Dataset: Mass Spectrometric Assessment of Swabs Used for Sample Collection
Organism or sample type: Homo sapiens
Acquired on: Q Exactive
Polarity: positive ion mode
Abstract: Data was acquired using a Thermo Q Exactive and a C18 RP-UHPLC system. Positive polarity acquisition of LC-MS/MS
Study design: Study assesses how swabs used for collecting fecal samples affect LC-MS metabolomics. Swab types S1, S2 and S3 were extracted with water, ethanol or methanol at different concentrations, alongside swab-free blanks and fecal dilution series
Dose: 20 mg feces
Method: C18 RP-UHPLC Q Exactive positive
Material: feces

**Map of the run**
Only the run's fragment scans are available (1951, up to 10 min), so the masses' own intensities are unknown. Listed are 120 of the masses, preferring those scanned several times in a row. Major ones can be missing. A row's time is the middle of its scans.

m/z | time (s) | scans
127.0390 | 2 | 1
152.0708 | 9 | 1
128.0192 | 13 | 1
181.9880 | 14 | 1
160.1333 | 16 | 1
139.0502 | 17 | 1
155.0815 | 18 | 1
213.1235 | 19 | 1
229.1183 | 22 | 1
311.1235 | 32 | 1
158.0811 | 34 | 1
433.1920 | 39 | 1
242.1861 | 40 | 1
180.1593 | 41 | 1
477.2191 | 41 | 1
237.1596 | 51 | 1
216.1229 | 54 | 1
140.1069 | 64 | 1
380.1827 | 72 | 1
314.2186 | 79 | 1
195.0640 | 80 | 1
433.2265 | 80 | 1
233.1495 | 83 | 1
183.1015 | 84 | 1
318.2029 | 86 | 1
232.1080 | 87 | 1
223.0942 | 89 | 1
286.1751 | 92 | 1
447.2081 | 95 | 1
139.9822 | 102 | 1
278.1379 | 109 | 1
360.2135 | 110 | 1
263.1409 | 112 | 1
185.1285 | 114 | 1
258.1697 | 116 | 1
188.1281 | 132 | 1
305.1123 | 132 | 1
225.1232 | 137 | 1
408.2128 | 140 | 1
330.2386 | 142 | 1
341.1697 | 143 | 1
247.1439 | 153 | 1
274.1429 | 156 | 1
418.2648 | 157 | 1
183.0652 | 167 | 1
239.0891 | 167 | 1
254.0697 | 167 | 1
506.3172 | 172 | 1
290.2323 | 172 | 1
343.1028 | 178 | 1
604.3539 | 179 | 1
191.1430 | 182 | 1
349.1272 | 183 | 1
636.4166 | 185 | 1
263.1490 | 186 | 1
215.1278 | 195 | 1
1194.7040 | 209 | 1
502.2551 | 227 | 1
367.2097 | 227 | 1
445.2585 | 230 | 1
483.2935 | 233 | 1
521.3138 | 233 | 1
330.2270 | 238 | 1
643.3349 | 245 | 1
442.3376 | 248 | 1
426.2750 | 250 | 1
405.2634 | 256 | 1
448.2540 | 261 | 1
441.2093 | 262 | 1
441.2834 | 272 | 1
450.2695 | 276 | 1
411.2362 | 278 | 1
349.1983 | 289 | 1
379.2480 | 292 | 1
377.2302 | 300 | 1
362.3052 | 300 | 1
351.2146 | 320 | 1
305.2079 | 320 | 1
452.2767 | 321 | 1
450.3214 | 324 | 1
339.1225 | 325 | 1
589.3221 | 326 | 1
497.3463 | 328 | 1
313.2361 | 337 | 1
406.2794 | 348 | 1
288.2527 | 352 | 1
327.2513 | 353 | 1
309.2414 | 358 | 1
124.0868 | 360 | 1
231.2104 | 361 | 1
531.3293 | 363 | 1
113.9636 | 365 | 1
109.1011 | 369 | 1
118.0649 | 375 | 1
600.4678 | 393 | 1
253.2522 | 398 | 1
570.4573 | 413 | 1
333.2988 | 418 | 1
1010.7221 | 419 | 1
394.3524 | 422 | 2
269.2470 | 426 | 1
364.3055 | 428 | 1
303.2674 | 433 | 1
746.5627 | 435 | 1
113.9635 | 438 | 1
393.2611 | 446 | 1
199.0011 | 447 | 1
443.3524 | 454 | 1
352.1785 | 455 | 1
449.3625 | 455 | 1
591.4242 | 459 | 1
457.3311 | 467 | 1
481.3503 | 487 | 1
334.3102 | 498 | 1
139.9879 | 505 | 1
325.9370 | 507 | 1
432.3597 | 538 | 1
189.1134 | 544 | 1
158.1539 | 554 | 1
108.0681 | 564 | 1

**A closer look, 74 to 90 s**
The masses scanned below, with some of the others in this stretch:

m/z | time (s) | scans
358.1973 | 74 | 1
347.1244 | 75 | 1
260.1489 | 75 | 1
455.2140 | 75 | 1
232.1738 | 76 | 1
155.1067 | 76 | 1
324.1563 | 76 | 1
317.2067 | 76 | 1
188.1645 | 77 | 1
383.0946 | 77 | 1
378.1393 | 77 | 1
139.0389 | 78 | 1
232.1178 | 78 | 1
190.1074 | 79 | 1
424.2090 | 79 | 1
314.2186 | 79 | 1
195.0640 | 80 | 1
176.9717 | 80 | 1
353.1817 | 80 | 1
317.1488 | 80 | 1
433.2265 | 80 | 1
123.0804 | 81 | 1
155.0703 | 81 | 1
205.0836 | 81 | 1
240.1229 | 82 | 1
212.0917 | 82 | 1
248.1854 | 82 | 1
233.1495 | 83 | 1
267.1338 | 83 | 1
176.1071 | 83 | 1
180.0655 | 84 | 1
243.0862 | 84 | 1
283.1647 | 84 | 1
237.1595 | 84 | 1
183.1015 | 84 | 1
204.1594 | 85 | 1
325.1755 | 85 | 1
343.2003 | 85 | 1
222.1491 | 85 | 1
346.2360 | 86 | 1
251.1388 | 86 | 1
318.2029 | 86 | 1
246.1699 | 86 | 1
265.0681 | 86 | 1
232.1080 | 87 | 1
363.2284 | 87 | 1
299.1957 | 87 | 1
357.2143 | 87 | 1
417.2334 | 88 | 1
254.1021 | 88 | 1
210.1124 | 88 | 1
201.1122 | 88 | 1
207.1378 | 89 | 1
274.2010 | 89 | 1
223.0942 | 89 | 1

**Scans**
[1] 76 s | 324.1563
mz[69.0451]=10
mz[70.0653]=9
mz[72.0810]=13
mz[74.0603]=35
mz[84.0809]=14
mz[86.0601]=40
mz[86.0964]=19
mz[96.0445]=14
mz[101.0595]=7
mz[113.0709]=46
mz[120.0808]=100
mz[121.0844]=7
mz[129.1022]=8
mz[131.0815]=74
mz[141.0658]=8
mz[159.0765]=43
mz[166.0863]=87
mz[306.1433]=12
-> Ion formula C15H22N3O5+; adduct and structure open. Estimated probability 1.00. Class: Carboxylic acids and derivatives. May be an in-source fragment.
Fragment ions:
306.1433 C15H20N3O4+ (loss of H2O)
166.0863 C9H12NO2+
159.0765 C6H11N2O3+
141.0658 C6H9N2O2+
131.0815 C5H11N2O2+
129.1022 C6H13N2O+
120.0808 C8H10N+
113.0709 C5H9N2O+
101.0595 C5H9O2+
96.0445 C5H6NO+
86.0964 C5H12N+
86.0601 C4H8NO+
84.0809 C5H10N+
74.0603 C3H8NO+
72.0810 C4H10N+
70.0653 C4H8N+
69.0451 C3H5N2+

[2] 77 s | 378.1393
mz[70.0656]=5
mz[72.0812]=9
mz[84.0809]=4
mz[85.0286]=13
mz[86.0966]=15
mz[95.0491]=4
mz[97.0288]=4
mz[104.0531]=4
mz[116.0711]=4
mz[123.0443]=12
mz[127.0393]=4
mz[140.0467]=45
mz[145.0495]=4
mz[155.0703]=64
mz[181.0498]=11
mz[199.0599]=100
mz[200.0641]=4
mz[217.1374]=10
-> Ion formula C15H24NO10+; adduct and structure open. Estimated probability 1.00. Class: Tannins.
Fragment ions:
199.0599 C9H11O5+
181.0498 C9H9O4+
155.0703 C8H11O3+
145.0495 C6H9O4+
140.0467 C7H8O3+•
123.0443 C7H7O2+
97.0288 C5H5O2+
95.0491 C6H7O+
85.0286 C4H5O2+

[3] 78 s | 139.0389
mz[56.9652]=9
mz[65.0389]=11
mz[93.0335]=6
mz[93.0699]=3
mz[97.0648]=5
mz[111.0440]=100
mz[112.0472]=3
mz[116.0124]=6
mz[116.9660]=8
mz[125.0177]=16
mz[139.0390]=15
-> C7H7O3+; most likely C7H6O3 as [M+H]+. No structure assigned. Estimated probability 0.94.
Possible structures for C7H6O3 [M+H]+ (probability):
3,4-Dihydroxybenzaldehyde, O=Cc1ccc(O)c(O)c1 (18%)
3,5-Dihydroxybenzaldehyde, O=Cc1cc(O)cc(O)c1 (7%)
2,3-Dihydroxybenzaldehyde, O=Cc1cccc(O)c1O (5%)
2,5-Dihydroxybenzaldehyde, O=Cc1cc(O)ccc1O (3%)
something else (67%)
Fragment ions:
139.0390 precursor
111.0440 C6H7O2+ (loss of CO)
93.0335 C6H5O+ (loss of CH2O2)
65.0389 C5H5+ (loss of C2H2O3)

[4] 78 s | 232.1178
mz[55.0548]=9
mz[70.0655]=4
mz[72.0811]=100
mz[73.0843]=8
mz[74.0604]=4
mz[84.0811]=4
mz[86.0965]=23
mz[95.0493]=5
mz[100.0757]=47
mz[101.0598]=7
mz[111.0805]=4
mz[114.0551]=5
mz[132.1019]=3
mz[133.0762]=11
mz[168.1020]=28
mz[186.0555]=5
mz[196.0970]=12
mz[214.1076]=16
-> C10H18NO5+; most likely C10H17NO5 as [M+H]+. No structure assigned. Estimated probability 0.98. Class: Carboxylic acids and derivatives.
Fragment ions:
214.1076 C10H16NO4+ (loss of H2O)
196.0970 C10H14NO3+ (loss of 2 H2O)
168.1020 C9H14NO2+ (loss of CH2O2 + H2O)
114.0551 C5H8NO2+
111.0805 C7H11O+
101.0598 C5H9O2+
100.0757 C5H10NO+
95.0493 C6H7O+
86.0965 C5H12N+
84.0811 C5H10N+
74.0604 C3H8NO+
72.0811 C4H10N+
70.0655 C4H8N+
55.0548 C4H7+

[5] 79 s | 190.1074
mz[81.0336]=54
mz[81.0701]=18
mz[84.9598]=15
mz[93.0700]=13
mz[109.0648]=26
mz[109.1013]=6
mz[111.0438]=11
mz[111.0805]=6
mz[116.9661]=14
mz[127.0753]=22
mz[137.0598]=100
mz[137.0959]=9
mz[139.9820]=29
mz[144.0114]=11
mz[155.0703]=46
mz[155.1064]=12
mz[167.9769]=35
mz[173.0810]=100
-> C8H16NO4+; most likely C8H12O4 as [M+NH4]+. No structure assigned. Estimated probability 0.91.
Fragment ions:
173.0810 C8H13O4+ (loss of NH3)
155.0703 C8H11O3+ (loss of H2O + NH3)
137.0598 C8H9O2+ (loss of 2 H2O + NH3)
127.0753 C7H11O2+ (loss of CH5NO2)
111.0805 C7H11O+ (loss of CH5NO3)
111.0438 C6H7O2+
109.0648 C7H9O+
93.0700 C7H9+
81.0701 C6H9+
81.0336 C5H5O+

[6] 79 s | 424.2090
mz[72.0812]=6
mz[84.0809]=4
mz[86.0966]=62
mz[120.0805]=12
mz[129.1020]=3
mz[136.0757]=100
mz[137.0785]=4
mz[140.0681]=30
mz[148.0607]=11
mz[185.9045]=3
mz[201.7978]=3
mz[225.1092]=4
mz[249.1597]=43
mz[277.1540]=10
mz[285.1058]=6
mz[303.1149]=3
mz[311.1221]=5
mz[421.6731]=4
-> C20H30N3O7+; most likely C20H29N3O7 as [M+H]+. No structure assigned. Estimated probability 0.94.
Possible structures for C20H29N3O7 [M+H]+ (probability):
Tyr-Leu-Glu, CC(C)CC(NC(=O)C(N)Cc1ccc(O)cc1)C(=O)NC(CCC(=O)O)C(=O)O (49%)
Tyr-Ile-Glu, CCC(C)C(NC(=O)C(N)Cc1ccc(O)cc1)C(=O)NC(CCC(=O)O)C(=O)O (5%)
something else (46%)
Fragment ions:
311.1221 C14H19N2O6+
277.1540 C15H21N2O3+
249.1597 C14H21N2O2+
148.0607 C5H10NO4+
136.0757 C8H10NO+
120.0805 C8H10N+
86.0966 C5H12N+
84.0809 C5H10N+
72.0812 C4H10N+

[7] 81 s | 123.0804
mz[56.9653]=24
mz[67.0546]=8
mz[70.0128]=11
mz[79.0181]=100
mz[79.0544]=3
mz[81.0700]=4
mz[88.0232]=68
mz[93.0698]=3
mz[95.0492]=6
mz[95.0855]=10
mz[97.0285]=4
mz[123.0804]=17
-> C8H11O+; most likely C8H10O as [M+H]+. No structure assigned. Estimated probability 0.98.
Fragment ions:
123.0804 precursor
95.0855 C7H11+ (loss of CO)
95.0492 C6H7O+ (loss of C2H4)
79.0181 C5H3O+ (loss of C3H8)
67.0546 C5H7+ (loss of C3H4O)

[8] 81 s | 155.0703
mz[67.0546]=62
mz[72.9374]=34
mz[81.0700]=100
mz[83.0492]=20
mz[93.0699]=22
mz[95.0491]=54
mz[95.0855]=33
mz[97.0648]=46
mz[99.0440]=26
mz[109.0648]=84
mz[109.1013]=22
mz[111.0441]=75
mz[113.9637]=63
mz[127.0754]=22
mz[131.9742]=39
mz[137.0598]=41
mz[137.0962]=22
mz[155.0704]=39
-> Comes out with scan 5, and together they fit one molecule, C8H12O4, as [M+NH4]+ there and [M+H-H2O]+ here. The ion is then C8H11O3+.
Fragment ions:
155.0704 precursor
137.0598 C8H9O2+ (loss of H2O)
127.0754 C7H11O2+ (loss of CO)
111.0441 C6H7O2+ (loss of C2H4O)
109.0648 C7H9O+ (loss of CH2O2)
99.0440 C5H7O2+ (loss of C3H4O)
97.0648 C6H9O+ (loss of C2H2O2)
95.0491 C6H7O+ (loss of C2H4O2)
93.0699 C7H9+ (loss of CH2O3)
83.0492 C5H7O+ (loss of C3H4O2)
81.0700 C6H9+ (loss of C2H2O3)
67.0546 C5H7+ (loss of C3H4O3)

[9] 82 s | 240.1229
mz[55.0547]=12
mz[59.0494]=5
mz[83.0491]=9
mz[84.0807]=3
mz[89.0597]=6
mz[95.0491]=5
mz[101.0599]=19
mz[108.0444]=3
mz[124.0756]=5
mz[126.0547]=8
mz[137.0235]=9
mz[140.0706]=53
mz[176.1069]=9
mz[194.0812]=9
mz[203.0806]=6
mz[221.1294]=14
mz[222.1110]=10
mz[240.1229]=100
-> C12H18NO4+; most likely C12H17NO4 as [M+H]+. No structure assigned. Estimated probability 0.84.
Fragment ions:
240.1229 precursor
194.0812 C10H12NO3+ (loss of C2H6O)
176.1069 C11H14NO+ (loss of CH2O2 + H2O)
140.0706 C7H10NO2+
137.0235 C7H5O3+
126.0547 C6H8NO2+
124.0756 C7H10NO+
108.0444 C6H6NO+
101.0599 C5H9O2+
95.0491 C6H7O+
89.0597 C4H9O2+
84.0807 C5H10N+
83.0491 C5H7O+
59.0494 C3H7O+
55.0547 C4H7+

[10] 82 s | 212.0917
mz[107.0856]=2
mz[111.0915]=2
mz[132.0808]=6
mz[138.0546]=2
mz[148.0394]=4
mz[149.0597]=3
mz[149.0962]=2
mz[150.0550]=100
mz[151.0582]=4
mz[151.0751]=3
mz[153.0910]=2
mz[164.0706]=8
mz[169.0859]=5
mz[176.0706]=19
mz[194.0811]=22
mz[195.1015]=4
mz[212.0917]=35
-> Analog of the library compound (OCC(O)CNc1ccc(O)cc1); mass difference +27.9949, +CO. (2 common, 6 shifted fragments) That gives C10H13NO4 ([M+H]+). Treat the relationship as a lead only.
Fragment ions:
212.0917 precursor
194.0811 C10H12NO3+ (loss of H2O)
176.0706 C10H10NO2+ (loss of 2 H2O)
164.0706 C9H10NO2+ (loss of CH4O2)
150.0550 C8H8NO2+ (loss of C2H6O2)
148.0394 C8H6NO2+
138.0546 C7H8NO2+ (loss of C3H6O2)

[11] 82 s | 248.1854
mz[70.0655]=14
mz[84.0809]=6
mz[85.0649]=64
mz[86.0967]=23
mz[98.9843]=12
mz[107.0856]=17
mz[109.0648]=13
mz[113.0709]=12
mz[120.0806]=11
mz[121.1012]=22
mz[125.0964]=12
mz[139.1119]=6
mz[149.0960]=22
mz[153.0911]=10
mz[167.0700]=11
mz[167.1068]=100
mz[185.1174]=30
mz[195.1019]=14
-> Ion formula C12H26NO4+; adduct and structure open. Estimated probability 0.99.
Fragment ions:
185.1174 C10H17O3+
167.1068 C10H15O2+
153.0911 C9H13O2+
149.0960 C10H13O+
139.1119 C9H15O+
125.0964 C8H13O+
121.1012 C9H13+
109.0648 C7H9O+
107.0856 C8H11+
85.0649 C5H9O+

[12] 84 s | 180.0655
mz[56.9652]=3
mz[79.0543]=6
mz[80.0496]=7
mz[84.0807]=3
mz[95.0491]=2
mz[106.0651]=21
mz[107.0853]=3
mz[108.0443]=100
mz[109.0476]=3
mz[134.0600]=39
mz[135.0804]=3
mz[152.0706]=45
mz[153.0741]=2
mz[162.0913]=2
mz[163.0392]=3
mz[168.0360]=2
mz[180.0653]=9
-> Ion formula C9H10NO3+; adduct and structure open. Estimated probability 1.00.
Possible structures (probability):
2-[2-formyl-5-(hydroxymethyl)pyrrol-1-yl]propanoic acid, CC(C(=O)O)n1c(C=O)ccc1CO as [M+H-H2O]+ (in silico) (17%)
CC1C(=O)OCc2ccc(C=O)n21 as [M+H]+ (4%)
something else (79%)
Fragment ions:
180.0653 precursor
152.0706 C8H10NO2+ (loss of CO)
134.0600 C8H8NO+ (loss of CH2O2)
108.0443 C6H6NO+ (loss of C3H4O2)
106.0651 C7H8N+ (loss of C2H2O3)
80.0496 C5H6N+
79.0543 C6H7+

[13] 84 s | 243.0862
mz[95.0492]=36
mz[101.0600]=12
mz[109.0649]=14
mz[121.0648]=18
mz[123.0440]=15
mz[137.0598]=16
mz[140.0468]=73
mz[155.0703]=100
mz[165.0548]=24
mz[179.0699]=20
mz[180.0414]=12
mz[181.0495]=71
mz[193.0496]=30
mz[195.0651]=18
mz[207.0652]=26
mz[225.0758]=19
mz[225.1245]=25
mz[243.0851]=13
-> C11H15O6+ fits the precursor's mass; [M+H]+ of C11H14O6. Structure not assigned.
Fragment ions:
243.0851 precursor
225.0758 C11H13O5+ (loss of H2O)
207.0652 C11H11O4+ (loss of 2 H2O)
195.0651 C10H11O4+ (loss of CH4O2)
193.0496 C10H9O4+
181.0495 C9H9O4+ (loss of C2H6O2)
180.0414 C9H8O4+•
179.0699 C10H11O3+ (loss of CH2O2 + H2O)
165.0548 C9H9O3+ (loss of C2H6O3)
155.0703 C8H11O3+ (loss of C3H4O3)
140.0468 C7H8O3+•
137.0598 C8H9O2+
123.0440 C7H7O2+
121.0648 C8H9O+
109.0649 C7H9O+
101.0600 C5H9O2+
95.0492 C6H7O+

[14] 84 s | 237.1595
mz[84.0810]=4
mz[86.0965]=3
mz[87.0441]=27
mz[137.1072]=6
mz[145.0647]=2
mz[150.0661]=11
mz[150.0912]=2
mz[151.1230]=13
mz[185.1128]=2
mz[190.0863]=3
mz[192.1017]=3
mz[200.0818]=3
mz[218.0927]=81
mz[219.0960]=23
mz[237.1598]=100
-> Best ion formula, uncertain: C13H21N2O2+. The call may need more than this one scan.

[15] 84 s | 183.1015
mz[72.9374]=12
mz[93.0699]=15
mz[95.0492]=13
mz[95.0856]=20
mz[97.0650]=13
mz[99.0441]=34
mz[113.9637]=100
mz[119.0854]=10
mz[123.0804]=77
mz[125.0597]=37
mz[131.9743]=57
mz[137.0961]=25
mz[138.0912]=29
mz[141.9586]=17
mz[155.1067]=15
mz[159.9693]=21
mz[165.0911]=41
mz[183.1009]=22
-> C10H15O3+; most likely C10H14O3 as [M+H]+. No structure assigned. Estimated probability 0.77.
Fragment ions:
183.1009 precursor
165.0911 C10H13O2+ (loss of H2O)
155.1067 C9H15O2+ (loss of CO)
137.0961 C9H13O+ (loss of CH2O2)
125.0597 C7H9O2+ (loss of C3H6O)
123.0804 C8H11O+ (loss of C2H4O2)
119.0854 C9H11+ (loss of CH2O2 + H2O)
99.0441 C5H7O2+ (loss of C5H8O)
97.0650 C6H9O+ (loss of C4H6O2)
95.0856 C7H11+ (loss of C3H4O3)
95.0492 C6H7O+ (loss of C4H8O2)
93.0699 C7H9+ (loss of C3H6O3)

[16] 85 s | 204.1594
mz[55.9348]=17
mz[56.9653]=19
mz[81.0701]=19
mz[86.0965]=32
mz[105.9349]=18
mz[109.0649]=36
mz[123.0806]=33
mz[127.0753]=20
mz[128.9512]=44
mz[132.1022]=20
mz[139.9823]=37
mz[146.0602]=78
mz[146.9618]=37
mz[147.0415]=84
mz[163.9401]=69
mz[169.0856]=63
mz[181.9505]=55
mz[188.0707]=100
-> Best ion formula, uncertain: C10H22NO3+. The call may need more than this one scan. Some main peaks are unassigned, so the spectrum may be mixed.

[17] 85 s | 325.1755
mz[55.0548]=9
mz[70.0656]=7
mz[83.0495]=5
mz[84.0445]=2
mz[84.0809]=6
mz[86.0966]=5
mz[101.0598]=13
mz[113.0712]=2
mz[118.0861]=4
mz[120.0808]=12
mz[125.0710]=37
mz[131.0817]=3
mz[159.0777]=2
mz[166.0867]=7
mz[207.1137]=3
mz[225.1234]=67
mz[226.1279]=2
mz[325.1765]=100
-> Candidate ion formulas, none certain: C16H25N2O5+ 0.52. If right, neutral C16H24N2O5, [M+H]+. Assuming C16H25N2O5+: peaks explained: 225.1234 C11H17N2O3+, 207.1137 C11H15N2O2+, 166.0867 C9H12NO2+, 131.0817 C5H11N2O2+, 125.0710 C6H9N2O+, 120.0808 C8H10N+, 118.0861 C5H12NO2+, 101.0598 C5H9O2+, 86.0966 C5H12N+, 84.0809 C5H10N+, 83.0495 C5H7O+, 70.0656 C4H8N+, 55.0548 C4H7+. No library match.

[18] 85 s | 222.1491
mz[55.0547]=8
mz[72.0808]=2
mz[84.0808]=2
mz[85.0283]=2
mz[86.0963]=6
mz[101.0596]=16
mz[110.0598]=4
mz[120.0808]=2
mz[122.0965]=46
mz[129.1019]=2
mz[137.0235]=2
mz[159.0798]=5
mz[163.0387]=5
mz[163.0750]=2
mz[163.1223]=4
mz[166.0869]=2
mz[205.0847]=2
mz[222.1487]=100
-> Ion formula C13H20NO2+; adduct and structure open. Estimated probability 0.95.
Fragment ions:
222.1487 precursor
166.0869 C9H12NO2+ (loss of C4H8)
163.0750 C10H11O2+ (loss of C3H9N)
159.0798 C11H11O+
122.0965 C8H12N+
120.0808 C8H10N+
110.0598 C6H8NO+
101.0596 C5H9O2+
86.0963 C5H12N+
84.0808 C5H10N+
55.0547 C4H7+

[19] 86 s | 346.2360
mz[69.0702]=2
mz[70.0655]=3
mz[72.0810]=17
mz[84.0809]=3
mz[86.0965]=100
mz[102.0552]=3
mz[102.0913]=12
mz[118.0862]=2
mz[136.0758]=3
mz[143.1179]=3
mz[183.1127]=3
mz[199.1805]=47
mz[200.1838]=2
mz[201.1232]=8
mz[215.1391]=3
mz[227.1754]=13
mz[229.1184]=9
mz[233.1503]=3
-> Tentatively Leu-Leu-Thr, CC(C)CC(N)C(=O)NC(CC(C)C)C(=O)NC(C(=O)O)C(C)O or a related isomer (C16H31N3O5, [M+H]+). Estimated probability 0.50. Class: Polypeptides.
Fragment ions:
229.1184 C10H17N2O4+
227.1754 C12H23N2O2+
201.1232 C9H17N2O3+
199.1805 C11H23N2O+
102.0913 C5H12NO+
86.0965 C5H12N+
72.0810 C4H10N+

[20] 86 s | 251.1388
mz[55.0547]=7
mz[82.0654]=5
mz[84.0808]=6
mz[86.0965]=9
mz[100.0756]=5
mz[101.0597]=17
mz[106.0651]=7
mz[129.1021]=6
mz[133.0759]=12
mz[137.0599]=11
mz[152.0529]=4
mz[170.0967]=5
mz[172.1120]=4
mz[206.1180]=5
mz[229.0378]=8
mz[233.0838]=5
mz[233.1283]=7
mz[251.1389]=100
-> Best ion formula, uncertain: C13H19N2O3+. Estimated probability 0.78.
Fragment ions:
251.1389 precursor
233.1283 C13H17N2O2+ (loss of H2O)
206.1180 C12H16NO2+ (loss of CH3NO)
172.1120 C12H14N+ (loss of CH5NO3)
170.0967 C12H12N+
137.0599 C8H9O2+
133.0759 C8H9N2+
129.1021 C6H13N2O+
106.0651 C7H8N+
101.0597 C5H9O2+
100.0756 C5H10NO+
86.0965 C5H12N+
84.0808 C5H10N+
82.0654 C5H8N+
55.0547 C4H7+

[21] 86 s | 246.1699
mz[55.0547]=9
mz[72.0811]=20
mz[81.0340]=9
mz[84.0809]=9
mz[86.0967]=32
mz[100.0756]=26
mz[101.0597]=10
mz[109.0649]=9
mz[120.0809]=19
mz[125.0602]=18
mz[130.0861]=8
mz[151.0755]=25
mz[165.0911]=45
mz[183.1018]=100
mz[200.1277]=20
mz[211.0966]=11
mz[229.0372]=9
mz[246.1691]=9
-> Ion formula C12H24NO4+; adduct and structure open. Estimated probability 0.95.
Fragment ions:
246.1691 precursor
200.1277 C10H18NO3+ (loss of C2H6O)
183.1018 C10H15O3+
165.0911 C10H13O2+
151.0755 C9H11O2+
130.0861 C6H12NO2+
125.0602 C7H9O2+
120.0809 C8H10N+
109.0649 C7H9O+
101.0597 C5H9O2+
100.0756 C5H10NO+
86.0967 C5H12N+
84.0809 C5H10N+
81.0340 C5H5O+
72.0811 C4H10N+
55.0547 C4H7+

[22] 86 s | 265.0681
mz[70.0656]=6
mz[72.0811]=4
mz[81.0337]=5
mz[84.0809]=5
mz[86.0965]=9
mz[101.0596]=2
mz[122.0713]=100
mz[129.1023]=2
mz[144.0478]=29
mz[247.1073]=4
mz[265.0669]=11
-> Elutes with scan 13, and together they fit one molecule, C11H14O6, as [M+H]+ there and [M+Na]+ here. So this ion is probably C11H14NaO6+.

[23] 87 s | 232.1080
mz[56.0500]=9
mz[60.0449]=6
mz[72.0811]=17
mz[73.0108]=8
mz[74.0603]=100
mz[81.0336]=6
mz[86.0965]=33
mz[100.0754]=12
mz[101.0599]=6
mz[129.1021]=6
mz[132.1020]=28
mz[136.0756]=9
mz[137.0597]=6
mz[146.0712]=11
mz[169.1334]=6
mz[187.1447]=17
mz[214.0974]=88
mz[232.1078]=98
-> C12H14N3O2+; most likely C12H13N3O2 as [M+H]+. No structure assigned. Estimated probability 0.84.
Fragment ions:
232.1078 precursor
214.0974 C12H12N3O+ (loss of H2O)
146.0712 C8H8N3+ (loss of C4H6O2)
137.0597 C8H9O2+ (loss of C4H5N3)
136.0756 C8H10NO+ (loss of C4H4N2O)
101.0599 C5H9O2+
100.0754 C5H10NO+
81.0336 C5H5O+
74.0603 C3H8NO+
72.0811 C4H10N+
60.0449 C2H6NO+
56.0500 C3H6N+

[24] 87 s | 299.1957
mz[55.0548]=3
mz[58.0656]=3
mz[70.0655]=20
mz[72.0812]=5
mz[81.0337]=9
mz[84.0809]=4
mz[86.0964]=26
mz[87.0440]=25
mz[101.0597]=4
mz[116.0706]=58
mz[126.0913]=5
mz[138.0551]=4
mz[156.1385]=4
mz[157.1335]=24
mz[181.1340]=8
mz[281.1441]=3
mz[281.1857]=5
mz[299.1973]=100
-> C15H27N2O4+; most likely C15H26N2O4 as [M+H]+. No structure assigned. Estimated probability 0.84. Class: Carboxylic acids and derivatives.
Fragment ions:
299.1973 precursor
281.1857 C15H25N2O3+ (loss of H2O)
181.1340 C10H17N2O+
157.1335 C8H17N2O+
156.1385 C9H18NO+
138.0551 C7H8NO2+
126.0913 C7H12NO+
116.0706 C5H10NO2+
101.0597 C5H9O2+
87.0440 C4H7O2+
86.0964 C5H12N+
84.0809 C5H10N+
81.0337 C5H5O+
72.0812 C4H10N+
70.0655 C4H8N+
58.0656 C3H8N+
55.0548 C4H7+

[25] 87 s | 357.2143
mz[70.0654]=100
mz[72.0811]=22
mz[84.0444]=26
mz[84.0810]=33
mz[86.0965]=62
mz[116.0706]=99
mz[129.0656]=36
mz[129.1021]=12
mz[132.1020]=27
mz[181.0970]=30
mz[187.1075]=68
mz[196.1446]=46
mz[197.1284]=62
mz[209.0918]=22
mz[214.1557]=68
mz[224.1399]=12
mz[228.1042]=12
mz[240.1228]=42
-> C16H29N4O5+; most likely C16H28N4O5 as [M+H]+. No structure assigned. Estimated probability 0.96. Class: Carboxylic acids and derivatives.
Possible structures for C16H28N4O5 [M+H]+ (probability):
Gln-Ile-Pro, CCC(C)C(NC(=O)C(N)CCC(N)=O)C(=O)N1CCCC1C(=O)O (14%)
Gln-Leu-Pro, CC(C)CC(NC(=O)C(N)CCC(N)=O)C(=O)N1CCCC1C(=O)O (8%)
something else (78%)
Fragment ions:
240.1228 C12H18NO4+
224.1399 C11H18N3O2+
214.1557 C10H20N3O2+
209.0918 C10H13N2O3+
197.1284 C10H17N2O2+
196.1446 C10H18N3O+
187.1075 C8H15N2O3+
181.0970 C9H13N2O2+
132.1020 C6H14NO2+
129.1021 C6H13N2O+
129.0656 C5H9N2O2+
116.0706 C5H10NO2+
86.0965 C5H12N+
84.0810 C5H10N+
84.0444 C4H6NO+
72.0811 C4H10N+
70.0654 C4H8N+

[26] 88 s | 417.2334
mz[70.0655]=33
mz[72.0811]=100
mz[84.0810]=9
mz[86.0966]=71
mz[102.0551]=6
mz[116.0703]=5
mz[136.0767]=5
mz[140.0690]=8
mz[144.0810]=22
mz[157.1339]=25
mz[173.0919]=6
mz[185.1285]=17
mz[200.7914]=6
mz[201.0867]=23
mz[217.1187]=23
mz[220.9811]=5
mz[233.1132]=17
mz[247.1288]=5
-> C18H33N4O7+; most likely C18H32N4O7 as [M+H]+. No structure assigned. Estimated probability 0.95. Class: Polypeptides.
Possible structures for C18H32N4O7 [M+H]+ (probability):
CC(C)CC(NC(=O)C(C)N)C(=O)NC(C(=O)NC(CC(=O)O)C(=O)O)C(C)C (in silico) (7%)
CCC(C)C(NC(=O)C(C)N)C(=O)NC(C(=O)NC(CC(=O)O)C(=O)O)C(C)C (in silico) (3%)
something else (90%)
Fragment ions:
247.1288 C10H19N2O5+
233.1132 C9H17N2O5+
217.1187 C9H17N2O4+
201.0867 C8H13N2O4+
185.1285 C9H17N2O2+
173.0919 C7H13N2O3+
157.1339 C8H17N2O+
144.0810 C10H10N+
136.0767 C8H10NO+
116.0703 C5H10NO2+
102.0551 C4H8NO2+
86.0966 C5H12N+
84.0810 C5H10N+
72.0811 C4H10N+
70.0655 C4H8N+

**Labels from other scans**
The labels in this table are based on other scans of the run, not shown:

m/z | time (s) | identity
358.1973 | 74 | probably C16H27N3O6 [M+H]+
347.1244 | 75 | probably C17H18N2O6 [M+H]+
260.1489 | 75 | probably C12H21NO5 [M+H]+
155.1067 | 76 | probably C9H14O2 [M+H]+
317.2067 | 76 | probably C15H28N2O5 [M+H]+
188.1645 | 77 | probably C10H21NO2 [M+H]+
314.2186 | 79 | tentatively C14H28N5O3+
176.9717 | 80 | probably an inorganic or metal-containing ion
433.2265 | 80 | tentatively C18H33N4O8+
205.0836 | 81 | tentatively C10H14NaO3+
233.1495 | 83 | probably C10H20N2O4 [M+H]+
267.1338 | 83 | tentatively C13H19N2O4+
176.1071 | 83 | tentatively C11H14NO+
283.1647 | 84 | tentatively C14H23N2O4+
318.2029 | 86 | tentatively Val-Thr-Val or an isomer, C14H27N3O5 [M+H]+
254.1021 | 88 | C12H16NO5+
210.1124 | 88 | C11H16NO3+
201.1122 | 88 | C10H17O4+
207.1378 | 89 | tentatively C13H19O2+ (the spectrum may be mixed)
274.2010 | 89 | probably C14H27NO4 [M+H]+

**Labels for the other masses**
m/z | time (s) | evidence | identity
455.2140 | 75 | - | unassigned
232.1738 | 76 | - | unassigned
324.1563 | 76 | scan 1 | C15H22N3O5+
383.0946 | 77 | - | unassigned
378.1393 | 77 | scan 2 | C15H24NO10+
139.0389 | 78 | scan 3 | probably C7H6O3 [M+H]+
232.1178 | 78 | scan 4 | probably C10H17NO5 [M+H]+
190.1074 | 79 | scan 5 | probably C8H12O4 [M+NH4]+
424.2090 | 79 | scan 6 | probably C20H29N3O7 [M+H]+
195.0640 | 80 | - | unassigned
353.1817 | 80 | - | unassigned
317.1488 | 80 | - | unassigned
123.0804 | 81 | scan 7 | probably C8H10O [M+H]+
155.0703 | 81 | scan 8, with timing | probably [M+H-H2O]+ of the molecule that gives 190.1074 (C8H12O4)
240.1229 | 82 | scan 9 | probably C12H17NO4 [M+H]+
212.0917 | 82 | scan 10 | probably C10H13NO4 [M+H]+
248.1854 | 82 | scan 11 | C12H26NO4+
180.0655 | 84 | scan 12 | C9H10NO3+
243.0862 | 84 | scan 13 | probably C11H14O6 [M+H]+
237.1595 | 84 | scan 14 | tentatively C13H21N2O2+
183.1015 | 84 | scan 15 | probably C10H14O3 [M+H]+
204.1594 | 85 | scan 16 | tentatively C10H22NO3+ (the spectrum may be mixed)
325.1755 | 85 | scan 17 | unassigned
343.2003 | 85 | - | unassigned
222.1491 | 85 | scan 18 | C13H20NO2+
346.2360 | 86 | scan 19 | tentatively Leu-Leu-Thr or an isomer, C16H31N3O5 [M+H]+
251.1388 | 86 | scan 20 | tentatively C13H19N2O3+
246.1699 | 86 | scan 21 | C12H24NO4+
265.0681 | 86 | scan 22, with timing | probably [M+Na]+ of the molecule that gives 243.0862 (C11H14O6)
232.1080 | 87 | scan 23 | probably C12H13N3O2 [M+H]+
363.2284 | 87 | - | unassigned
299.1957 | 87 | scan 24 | probably C15H26N2O4 [M+H]+
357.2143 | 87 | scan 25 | probably C16H28N4O5 [M+H]+
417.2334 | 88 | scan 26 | probably C18H32N4O7 [M+H]+
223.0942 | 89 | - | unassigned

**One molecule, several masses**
- At 79 s, 2 masses probably come from one molecule, C8H12O4: 190.1074 [M+NH4]+ and 155.0703 [M+H-H2O]+.
- At 84 s, 2 masses probably come from one molecule, C11H14O6: 243.0862 [M+H]+ and 265.0681 [M+Na]+.